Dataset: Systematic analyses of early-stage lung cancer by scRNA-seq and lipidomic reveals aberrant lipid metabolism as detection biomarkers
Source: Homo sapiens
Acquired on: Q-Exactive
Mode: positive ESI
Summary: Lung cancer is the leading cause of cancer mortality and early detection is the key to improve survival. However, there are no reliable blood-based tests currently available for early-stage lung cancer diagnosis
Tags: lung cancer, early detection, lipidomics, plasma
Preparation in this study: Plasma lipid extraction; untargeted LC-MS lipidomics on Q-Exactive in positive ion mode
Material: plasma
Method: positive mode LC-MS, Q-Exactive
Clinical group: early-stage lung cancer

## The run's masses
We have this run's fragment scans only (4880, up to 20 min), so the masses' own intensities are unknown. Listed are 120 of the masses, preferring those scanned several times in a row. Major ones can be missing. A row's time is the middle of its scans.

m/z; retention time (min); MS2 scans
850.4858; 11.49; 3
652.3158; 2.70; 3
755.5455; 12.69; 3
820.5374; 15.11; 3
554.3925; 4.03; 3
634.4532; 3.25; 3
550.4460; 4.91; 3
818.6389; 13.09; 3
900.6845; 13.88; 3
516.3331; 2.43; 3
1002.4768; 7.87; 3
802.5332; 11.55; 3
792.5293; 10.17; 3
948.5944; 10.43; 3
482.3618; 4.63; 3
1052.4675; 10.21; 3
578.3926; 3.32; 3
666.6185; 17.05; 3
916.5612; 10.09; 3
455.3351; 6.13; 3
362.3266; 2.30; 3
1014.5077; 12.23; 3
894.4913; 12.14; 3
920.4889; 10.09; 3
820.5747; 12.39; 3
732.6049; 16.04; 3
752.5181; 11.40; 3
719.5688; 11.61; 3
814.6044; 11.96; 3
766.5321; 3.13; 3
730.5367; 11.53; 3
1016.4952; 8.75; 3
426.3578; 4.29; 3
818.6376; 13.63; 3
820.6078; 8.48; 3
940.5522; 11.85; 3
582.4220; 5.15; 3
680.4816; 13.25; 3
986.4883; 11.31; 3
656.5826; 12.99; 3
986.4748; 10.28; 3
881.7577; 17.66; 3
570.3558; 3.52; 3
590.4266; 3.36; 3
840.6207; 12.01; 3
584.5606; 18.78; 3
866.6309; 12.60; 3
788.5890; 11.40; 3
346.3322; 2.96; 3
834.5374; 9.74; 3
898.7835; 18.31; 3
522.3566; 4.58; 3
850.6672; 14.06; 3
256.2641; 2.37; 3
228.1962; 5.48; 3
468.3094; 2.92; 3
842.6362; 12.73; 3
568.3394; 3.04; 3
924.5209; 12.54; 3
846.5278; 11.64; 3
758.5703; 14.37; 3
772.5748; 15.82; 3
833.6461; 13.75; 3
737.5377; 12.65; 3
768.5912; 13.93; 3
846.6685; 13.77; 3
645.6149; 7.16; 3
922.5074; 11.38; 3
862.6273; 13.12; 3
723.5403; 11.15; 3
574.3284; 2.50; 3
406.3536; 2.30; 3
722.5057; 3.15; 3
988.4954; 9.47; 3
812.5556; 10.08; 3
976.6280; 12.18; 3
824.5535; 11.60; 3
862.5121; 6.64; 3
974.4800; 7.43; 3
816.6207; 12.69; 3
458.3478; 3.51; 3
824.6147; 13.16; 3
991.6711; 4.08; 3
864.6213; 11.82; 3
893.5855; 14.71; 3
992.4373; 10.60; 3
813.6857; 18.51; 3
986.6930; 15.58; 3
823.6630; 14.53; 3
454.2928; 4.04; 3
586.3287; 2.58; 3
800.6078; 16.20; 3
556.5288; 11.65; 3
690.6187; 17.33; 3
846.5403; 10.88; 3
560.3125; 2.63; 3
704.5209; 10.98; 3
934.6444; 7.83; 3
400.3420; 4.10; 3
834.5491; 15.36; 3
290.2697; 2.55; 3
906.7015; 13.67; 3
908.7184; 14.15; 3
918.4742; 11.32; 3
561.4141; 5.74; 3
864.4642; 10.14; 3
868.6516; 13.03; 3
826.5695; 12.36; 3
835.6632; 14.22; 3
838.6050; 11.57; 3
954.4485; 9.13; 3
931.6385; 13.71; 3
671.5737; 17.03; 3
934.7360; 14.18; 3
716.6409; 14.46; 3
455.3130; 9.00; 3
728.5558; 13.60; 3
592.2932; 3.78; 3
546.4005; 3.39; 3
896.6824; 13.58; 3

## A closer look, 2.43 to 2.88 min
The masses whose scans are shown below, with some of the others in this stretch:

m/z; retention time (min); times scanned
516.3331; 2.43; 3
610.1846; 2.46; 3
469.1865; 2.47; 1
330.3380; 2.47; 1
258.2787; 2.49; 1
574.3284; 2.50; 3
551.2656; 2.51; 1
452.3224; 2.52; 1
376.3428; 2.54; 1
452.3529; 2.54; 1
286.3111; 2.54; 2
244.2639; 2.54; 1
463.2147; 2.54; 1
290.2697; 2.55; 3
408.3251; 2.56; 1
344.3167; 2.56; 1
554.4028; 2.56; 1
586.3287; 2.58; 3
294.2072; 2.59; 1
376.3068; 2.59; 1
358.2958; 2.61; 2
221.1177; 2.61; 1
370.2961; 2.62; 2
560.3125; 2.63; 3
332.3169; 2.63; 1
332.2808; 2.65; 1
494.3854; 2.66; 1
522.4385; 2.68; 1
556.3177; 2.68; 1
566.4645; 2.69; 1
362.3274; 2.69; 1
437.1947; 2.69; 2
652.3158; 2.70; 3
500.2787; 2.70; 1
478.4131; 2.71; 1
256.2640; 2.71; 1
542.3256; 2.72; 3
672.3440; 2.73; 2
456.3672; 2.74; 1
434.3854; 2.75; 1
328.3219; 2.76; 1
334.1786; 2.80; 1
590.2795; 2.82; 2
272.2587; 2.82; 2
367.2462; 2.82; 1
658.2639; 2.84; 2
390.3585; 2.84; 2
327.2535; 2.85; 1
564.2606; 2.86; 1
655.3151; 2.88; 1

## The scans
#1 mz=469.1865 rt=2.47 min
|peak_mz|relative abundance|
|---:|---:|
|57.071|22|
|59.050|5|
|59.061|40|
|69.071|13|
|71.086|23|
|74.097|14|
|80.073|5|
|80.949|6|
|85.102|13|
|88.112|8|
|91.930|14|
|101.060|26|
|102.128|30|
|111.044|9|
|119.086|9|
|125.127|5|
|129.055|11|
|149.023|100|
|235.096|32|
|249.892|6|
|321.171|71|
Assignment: Small ions: 119.086 C9H11+, 102.128 C6H16N+, 88.112 C5H14N+, 85.102 C6H13+, 74.097 C4H12N+, 71.086 C5H11+, 69.071 C5H9+, 59.061 C2H7N2+, 59.050 C3H7O+, 57.071 C4H9+. No formula scored well. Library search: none.

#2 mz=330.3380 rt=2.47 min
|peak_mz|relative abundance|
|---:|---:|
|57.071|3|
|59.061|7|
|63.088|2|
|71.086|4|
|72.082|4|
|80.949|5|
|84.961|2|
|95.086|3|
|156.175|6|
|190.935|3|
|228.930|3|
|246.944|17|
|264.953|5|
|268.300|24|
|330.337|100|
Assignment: Tentatively 2-[2-(dioctylamino)ethoxy]ethanol, CCCCCCCCN(CCCCCCCC)CCOCCO (C20H43NO2, [M+H]+). (p = 0.60).
Candidates for C20H43NO2 [M+H]+, with the chance of each: 2-[2-(dioctylamino)ethoxy]ethanol, CCCCCCCCN(CCCCCCCC)CCOCCO 60%; none of these 40%
Fragment ions: 57.071 C4H9+; 71.086 C5H11+; 72.082 C4H10N+; 95.086 C7H11+; 156.175 C10H22N+ (loss of C10H22O2); 268.300 C18H38N+ (loss of C2H6O2); 330.337 precursor

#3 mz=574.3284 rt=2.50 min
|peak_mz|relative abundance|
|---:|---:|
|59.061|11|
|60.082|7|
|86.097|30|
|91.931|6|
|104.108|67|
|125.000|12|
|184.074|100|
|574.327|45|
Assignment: Tentative composition C26H54ClNO8P+. This scan alone may not settle the call. (p = 0.87).
Candidates for C26H54ClNO8P [M]+, with the chance of each: CCCCCCCCC(O)C(Cl)CCCCCCCC(=O)OC(CO)CO[P+]([O-])(O)OCC[N+](C)(C)C 12%; none of these 88%
Fragment ions: 60.082 C3H10N+; 86.097 C5H12N+; 104.108 C5H14NO+; 574.327 precursor

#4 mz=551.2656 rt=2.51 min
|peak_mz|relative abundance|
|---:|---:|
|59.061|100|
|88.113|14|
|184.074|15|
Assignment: Small ions: 88.113 C5H14N+, 59.061 C2H7N2+. No formula scored well. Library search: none.

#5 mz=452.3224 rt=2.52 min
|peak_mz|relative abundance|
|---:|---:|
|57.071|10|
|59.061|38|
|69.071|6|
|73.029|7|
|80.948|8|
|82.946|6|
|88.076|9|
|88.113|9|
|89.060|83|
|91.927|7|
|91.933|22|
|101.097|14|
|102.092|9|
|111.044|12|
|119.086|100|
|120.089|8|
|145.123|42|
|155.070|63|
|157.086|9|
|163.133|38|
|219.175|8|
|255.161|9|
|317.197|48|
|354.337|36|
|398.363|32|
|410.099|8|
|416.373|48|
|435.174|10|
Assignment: Tentatively Bis[2-(2-butoxyethoxy)ethyl] hexandioate, CCCCOCCOCCOC(=O)CCCCC(=O)OCCOCCOCCCC (C22H42O8, [M+NH4]+). (p = 0.59).
Candidates for C22H42O8 [M+NH4]+, with the chance of each: Bis[2-(2-butoxyethoxy)ethyl] hexandioate, CCCCOCCOCCOC(=O)CCCCC(=O)OCCOCCOCCCC 59%; bis[2-(2-butoxyethoxy)ethyl] 2-methylpentanedioate, CCCCOCCOCCOC(=O)CCC(C)C(=O)OCCOCCOCCCC 4%; bis[2-[2-(2-methylpropoxy)ethoxy]ethyl] hexanedioate, CC(C)COCCOCCOC(=O)CCCCC(=O)OCCOCCOCC(C)C 4%; bis[2-(2-butoxyethoxy)ethyl] 2-propylpropanedioate, CCCCOCCOCCOC(=O)C(CCC)C(=O)OCCOCCOCCCC 3%; bis[2-(2-butoxyethoxy)ethyl] 3-methylpentanedioate, CCCCOCCOCCOC(=O)CC(C)CC(=O)OCCOCCOCCCC 3%; none of these 27%
Fragment ions: 57.071 C4H9+; 69.071 C5H9+; 73.029 C3H5O2+; 89.060 C4H9O2+; 101.097 C6H13O+; 111.044 C6H7O2+; 119.086 C9H11+; 145.123 C8H17O2+; 155.070 C8H11O3+; 157.086 C8H13O3+; 163.133 C8H19O3+; 219.175 C15H23O+

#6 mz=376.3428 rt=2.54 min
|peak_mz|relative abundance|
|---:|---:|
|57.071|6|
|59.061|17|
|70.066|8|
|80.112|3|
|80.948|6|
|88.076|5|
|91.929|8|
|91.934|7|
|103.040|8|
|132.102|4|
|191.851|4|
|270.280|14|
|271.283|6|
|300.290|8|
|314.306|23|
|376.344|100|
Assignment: Likely formula C21H45NO4 ([M+H]+, ion C21H46NO4+). (p = 0.88).
Candidates for C21H45NO4 [M+H]+, with the chance of each: CCCCCCCCCCCCCN(CCOCCO)CCOCCO (in silico) 20%; none of these 80%
Fragment ions: 57.071 C4H9+; 70.066 C4H8N+; 88.076 C4H10NO+; 103.040 C4H7O3+; 132.102 C6H14NO2+; 270.280 C17H36NO+ (loss of C4H10O3); 300.290 C18H38NO2+ (loss of C3H8O2); 314.306 C19H40NO2+ (loss of C2H6O2); 376.344 precursor

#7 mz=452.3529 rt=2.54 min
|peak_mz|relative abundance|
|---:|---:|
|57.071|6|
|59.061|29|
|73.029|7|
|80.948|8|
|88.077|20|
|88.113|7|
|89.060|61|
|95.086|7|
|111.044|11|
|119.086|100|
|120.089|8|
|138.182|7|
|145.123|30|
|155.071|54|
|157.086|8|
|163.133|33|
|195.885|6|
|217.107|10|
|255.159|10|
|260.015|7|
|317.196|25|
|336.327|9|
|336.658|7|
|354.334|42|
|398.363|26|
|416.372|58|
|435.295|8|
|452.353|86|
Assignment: Small ions: 163.133 C8H19O3+, 119.086 C9H11+, 95.086 C7H11+, 89.060 C4H9O2+, 88.113 C5H14N+, 88.077 C4H10NO+, 73.029 C3H5O2+, 59.061 C2H7N2+, 57.071 C4H9+. No formula scored well. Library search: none.

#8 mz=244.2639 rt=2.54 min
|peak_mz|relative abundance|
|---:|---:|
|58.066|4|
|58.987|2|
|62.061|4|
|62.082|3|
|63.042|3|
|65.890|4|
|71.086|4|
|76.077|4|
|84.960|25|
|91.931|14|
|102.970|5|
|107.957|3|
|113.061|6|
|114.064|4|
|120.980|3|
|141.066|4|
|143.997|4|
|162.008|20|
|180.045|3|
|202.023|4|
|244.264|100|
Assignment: Tentative composition C15H34NO+.

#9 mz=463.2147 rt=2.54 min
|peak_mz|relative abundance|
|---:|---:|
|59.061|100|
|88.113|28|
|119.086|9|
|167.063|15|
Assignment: Small ions: 119.086 C9H11+, 88.113 C5H14N+, 59.061 C2H7N2+. Tentative formulas, best first: C27H32N2O3P+ 0.19; C28H32ClN2O2+ 0.14. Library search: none.

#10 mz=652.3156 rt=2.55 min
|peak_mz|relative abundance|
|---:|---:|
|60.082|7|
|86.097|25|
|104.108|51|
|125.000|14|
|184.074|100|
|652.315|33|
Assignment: Small ions: 104.108 C5H14NO+, 86.097 C5H12N+, 60.082 C3H10N+. No formula scored well. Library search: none.

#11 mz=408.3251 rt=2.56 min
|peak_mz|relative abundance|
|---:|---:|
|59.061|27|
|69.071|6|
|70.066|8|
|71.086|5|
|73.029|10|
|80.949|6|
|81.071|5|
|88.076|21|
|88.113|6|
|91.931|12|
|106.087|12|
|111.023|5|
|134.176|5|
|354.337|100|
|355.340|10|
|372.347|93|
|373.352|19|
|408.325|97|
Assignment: Small ions: 106.087 C4H12NO2+, 88.113 C5H14N+, 88.076 C4H10NO+, 81.071 C6H9+, 73.029 C3H5O2+, 71.086 C5H11+, 70.066 C4H8N+, 69.071 C5H9+, 59.061 C2H7N2+. No formula scored well. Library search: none.

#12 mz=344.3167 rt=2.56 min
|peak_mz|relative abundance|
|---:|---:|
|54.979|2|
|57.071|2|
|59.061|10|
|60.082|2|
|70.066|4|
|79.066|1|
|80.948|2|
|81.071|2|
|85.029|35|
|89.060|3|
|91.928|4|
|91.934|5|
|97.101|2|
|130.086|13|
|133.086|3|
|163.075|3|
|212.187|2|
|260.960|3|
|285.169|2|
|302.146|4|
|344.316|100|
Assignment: Tentative composition C20H42NO3+. This scan alone may not settle the call. (p = 0.90).
Fragment ions: 57.071 C4H9+; 60.082 C3H10N+; 70.066 C4H8N+; 81.071 C6H9+; 85.029 C4H5O2+; 97.101 C7H13+; 130.086 C6H12NO2+; 344.316 precursor

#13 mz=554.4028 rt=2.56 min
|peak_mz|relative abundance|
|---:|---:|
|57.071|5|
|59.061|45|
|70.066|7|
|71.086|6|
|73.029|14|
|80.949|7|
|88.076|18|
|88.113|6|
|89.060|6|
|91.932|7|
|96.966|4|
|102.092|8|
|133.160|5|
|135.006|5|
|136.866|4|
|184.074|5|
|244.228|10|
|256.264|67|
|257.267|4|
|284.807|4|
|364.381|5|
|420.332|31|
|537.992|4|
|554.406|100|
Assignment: Small ions: 89.060 C4H9O2+, 88.113 C5H14N+, 88.076 C4H10NO+, 73.029 C3H5O2+, 71.086 C5H11+, 70.066 C4H8N+, 59.061 C2H7N2+, 57.071 C4H9+. No formula scored well. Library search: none.

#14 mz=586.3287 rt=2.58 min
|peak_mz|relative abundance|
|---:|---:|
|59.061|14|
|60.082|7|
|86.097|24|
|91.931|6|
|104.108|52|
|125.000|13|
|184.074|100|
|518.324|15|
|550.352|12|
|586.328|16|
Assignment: Mass differences fit HCl to 550.352. Small ions: 104.108 C5H14NO+, 86.097 C5H12N+, 60.082 C3H10N+, 59.061 C2H7N2+. No formula scored well. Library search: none.

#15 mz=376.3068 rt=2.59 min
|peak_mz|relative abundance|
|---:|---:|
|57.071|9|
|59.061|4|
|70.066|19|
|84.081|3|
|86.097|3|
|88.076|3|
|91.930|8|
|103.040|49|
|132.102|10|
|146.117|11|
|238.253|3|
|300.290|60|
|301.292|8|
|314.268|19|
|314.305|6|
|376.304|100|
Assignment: Likely formula C20H41NO5 ([M+H]+, ion C20H42NO5+). (p = 0.85).
Fragment ions: 57.071 C4H9+; 70.066 C4H8N+; 84.081 C5H10N+; 86.097 C5H12N+; 88.076 C4H10NO+; 103.040 C4H7O3+; 132.102 C6H14NO2+; 146.117 C7H16NO2+; 238.253 C16H32N+ (loss of C4H10O5); 300.290 C18H38NO2+ (loss of C2H4O3); 314.268 C18H36NO3+ (loss of C2H6O2); 314.305 C19H40NO2+ (loss of CH2O3); 376.304 precursor

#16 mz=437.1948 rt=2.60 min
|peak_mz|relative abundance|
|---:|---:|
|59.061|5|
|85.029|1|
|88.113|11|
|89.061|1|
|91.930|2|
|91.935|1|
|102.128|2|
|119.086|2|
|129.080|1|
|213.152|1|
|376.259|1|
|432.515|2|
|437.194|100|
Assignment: Small ions: 119.086 C9H11+, 102.128 C6H16N+, 89.061 C4H9O2+, 88.113 C5H14N+, 85.029 C4H5O2+, 59.061 C2H7N2+. No formula scored well. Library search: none.

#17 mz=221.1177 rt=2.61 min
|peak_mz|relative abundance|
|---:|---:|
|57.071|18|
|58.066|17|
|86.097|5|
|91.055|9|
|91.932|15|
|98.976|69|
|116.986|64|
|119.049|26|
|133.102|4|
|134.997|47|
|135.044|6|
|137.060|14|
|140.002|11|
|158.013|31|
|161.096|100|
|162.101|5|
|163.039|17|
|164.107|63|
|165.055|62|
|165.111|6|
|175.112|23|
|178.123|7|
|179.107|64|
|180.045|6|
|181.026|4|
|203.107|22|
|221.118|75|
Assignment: Likely formula C13H16O3 ([M+H]+, ion C13H17O3+). (p = 0.73).
Fragment ions: 57.071 C4H9+ (loss of C9H8O3); 91.055 C7H7+ (loss of C6H10O3); 119.049 C8H7O+ (loss of C5H10O2); 133.102 C10H13+ (loss of C3H4O3); 135.044 C8H7O2+ (loss of C5H10O); 137.060 C8H9O2+ (loss of C5H8O); 161.096 C11H13O+ (loss of C2H4O2); 163.039 C9H7O3+ (loss of C4H10); 165.055 C9H9O3+ (loss of C4H8); 175.112 C12H15O+ (loss of CH2O2); 179.107 C11H15O2+ (loss of C2H2O); 203.107 C13H15O2+ (loss of H2O); 221.118 precursor

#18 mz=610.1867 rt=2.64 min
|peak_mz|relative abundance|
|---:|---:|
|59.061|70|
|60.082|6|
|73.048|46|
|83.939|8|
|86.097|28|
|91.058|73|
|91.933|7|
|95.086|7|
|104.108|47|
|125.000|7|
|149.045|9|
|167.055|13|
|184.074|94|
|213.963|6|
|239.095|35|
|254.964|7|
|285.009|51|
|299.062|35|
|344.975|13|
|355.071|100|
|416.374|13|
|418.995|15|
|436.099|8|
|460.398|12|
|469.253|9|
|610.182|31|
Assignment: Reads as siloxane background ion. This scan alone may not settle the call. (p = 0.93)

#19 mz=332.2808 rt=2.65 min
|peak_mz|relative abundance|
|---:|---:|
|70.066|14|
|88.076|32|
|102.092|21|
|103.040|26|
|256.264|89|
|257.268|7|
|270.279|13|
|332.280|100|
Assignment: Tentative composition C18H38NO4+. (p = 0.73).
Fragment ions: 70.066 C4H8N+; 88.076 C4H10NO+; 102.092 C5H12NO+; 103.040 C4H7O3+; 256.264 C16H34NO+ (loss of C2H4O3); 270.279 C17H36NO+ (loss of CH2O3); 332.280 precursor

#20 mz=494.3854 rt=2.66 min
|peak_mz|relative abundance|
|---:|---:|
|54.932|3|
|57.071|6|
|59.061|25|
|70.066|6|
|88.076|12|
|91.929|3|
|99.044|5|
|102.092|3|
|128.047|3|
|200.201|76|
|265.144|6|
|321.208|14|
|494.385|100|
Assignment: Likely formula C29H51NO5 ([M+H]+, ion C29H52NO5+). (p = 0.72).
Fragment ions: 57.071 C4H9+; 70.066 C4H8N+; 88.076 C4H10NO+; 99.044 C5H7O2+; 102.092 C5H12NO+; 200.201 C12H26NO+; 265.144 C15H21O4+; 321.208 C19H29O4+ (loss of C10H23NO); 494.385 precursor

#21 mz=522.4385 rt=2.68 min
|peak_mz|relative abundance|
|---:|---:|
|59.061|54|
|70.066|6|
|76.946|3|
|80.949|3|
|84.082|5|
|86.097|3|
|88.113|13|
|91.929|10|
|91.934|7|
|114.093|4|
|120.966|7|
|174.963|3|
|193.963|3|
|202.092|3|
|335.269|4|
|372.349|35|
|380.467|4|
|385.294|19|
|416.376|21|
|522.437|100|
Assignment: Small ions: 88.113 C5H14N+, 86.097 C5H12N+, 84.082 C5H10N+, 70.066 C4H8N+, 59.061 C2H7N2+. No formula scored well. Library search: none.

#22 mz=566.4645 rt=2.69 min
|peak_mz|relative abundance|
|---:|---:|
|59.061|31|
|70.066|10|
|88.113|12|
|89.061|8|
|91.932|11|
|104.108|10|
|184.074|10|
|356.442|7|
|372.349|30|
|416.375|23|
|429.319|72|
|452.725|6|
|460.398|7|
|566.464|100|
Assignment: Small ions: 104.108 C5H14NO+, 89.061 C4H9O2+, 88.113 C5H14N+, 70.066 C4H8N+, 59.061 C2H7N2+. No formula scored well. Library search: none.

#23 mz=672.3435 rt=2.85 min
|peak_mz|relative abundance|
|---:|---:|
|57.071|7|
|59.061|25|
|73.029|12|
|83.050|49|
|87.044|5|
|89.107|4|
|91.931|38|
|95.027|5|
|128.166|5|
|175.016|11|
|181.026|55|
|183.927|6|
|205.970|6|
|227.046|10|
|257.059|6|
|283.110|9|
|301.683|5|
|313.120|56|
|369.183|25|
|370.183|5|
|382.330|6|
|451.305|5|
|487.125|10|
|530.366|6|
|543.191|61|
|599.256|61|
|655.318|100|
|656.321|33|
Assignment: Likely formula C33H52O9P2 ([M+NH4]+, ion C33H56NO9P2+). (p = 0.74).
Candidates for C33H52O9P2 [M+NH4]+, with the chance of each: CC(C)(C)c1ccc(OP(=O)(O)OCC2(CO)COP(=O)(Oc3ccc(C(C)(C)C)cc3C(C)(C)C)OC2)c(C(C)(C)C)c1 (in silico) 13%; none of these 87%
Fragment ions: 57.071 C4H9+; 73.029 C3H5O2+; 83.050 C5H7O+; 87.044 C4H7O2+; 175.016 C6H8O4P+; 181.026 C5H10O5P+; 257.059 C11H14O5P+; 283.110 C14H20O4P+; 313.120 C15H22O5P+; 369.183 C19H30O5P+; 451.305 C26H43O6+; 543.191 C25H37O9P2+ (loss of C8H19N); 599.256 C29H45O9P2+ (loss of C4H11N); 655.318 C33H53O9P2+ (loss of NH3)

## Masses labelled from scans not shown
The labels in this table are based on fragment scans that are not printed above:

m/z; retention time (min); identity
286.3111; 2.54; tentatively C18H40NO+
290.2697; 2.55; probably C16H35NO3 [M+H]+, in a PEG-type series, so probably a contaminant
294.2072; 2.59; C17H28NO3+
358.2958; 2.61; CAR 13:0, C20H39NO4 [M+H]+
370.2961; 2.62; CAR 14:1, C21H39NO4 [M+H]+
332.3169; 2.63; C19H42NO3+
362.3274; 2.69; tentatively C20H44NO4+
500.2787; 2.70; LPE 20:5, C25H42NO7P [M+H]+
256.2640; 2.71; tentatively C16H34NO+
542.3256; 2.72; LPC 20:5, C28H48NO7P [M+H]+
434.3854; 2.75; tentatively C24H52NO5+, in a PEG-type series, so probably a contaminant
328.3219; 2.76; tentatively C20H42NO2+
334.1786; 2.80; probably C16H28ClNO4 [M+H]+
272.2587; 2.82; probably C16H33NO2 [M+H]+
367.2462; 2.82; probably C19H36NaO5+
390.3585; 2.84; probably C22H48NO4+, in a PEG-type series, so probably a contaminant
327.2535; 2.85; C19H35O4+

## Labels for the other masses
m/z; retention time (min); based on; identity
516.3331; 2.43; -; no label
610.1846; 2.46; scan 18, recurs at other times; probably a siloxane background ion (perhaps background, or a peak's tail)
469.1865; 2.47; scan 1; no label
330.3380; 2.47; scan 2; tentatively 2-[2-(dioctylamino)ethoxy]ethanol, C20H43NO2 [M+H]+
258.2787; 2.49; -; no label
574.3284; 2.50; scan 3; tentatively C26H54ClNO8P+
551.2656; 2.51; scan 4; no label
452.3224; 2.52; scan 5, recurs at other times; tentatively Bis[2-(2-butoxyethoxy)ethyl] hexandioate, C22H42O8 [M+NH4]+, usually a lab contaminant (perhaps background, or a peak's tail)
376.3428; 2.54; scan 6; probably C21H45NO4 [M+H]+
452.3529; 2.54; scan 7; no label
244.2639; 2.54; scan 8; tentatively C15H34NO+
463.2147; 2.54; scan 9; no label
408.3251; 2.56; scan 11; no label
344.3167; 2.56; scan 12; tentatively C20H42NO3+
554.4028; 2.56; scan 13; no label
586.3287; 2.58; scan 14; no label
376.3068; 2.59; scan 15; probably C20H41NO5 [M+H]+
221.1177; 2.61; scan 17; probably C13H16O3 [M+H]+
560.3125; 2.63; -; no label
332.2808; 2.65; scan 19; tentatively C18H38NO4+
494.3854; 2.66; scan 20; probably C29H51NO5 [M+H]+
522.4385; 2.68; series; likely an ethoxylated polymer, one of a series with steps of C2H4O
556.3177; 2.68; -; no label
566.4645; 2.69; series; likely an ethoxylated polymer, one of a series with steps of C2H4O
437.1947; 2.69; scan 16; no label
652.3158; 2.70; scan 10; no label
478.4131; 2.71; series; likely an ethoxylated polymer, one of a series with steps of C2H4O
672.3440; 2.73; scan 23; probably C33H52O9P2 [M+NH4]+
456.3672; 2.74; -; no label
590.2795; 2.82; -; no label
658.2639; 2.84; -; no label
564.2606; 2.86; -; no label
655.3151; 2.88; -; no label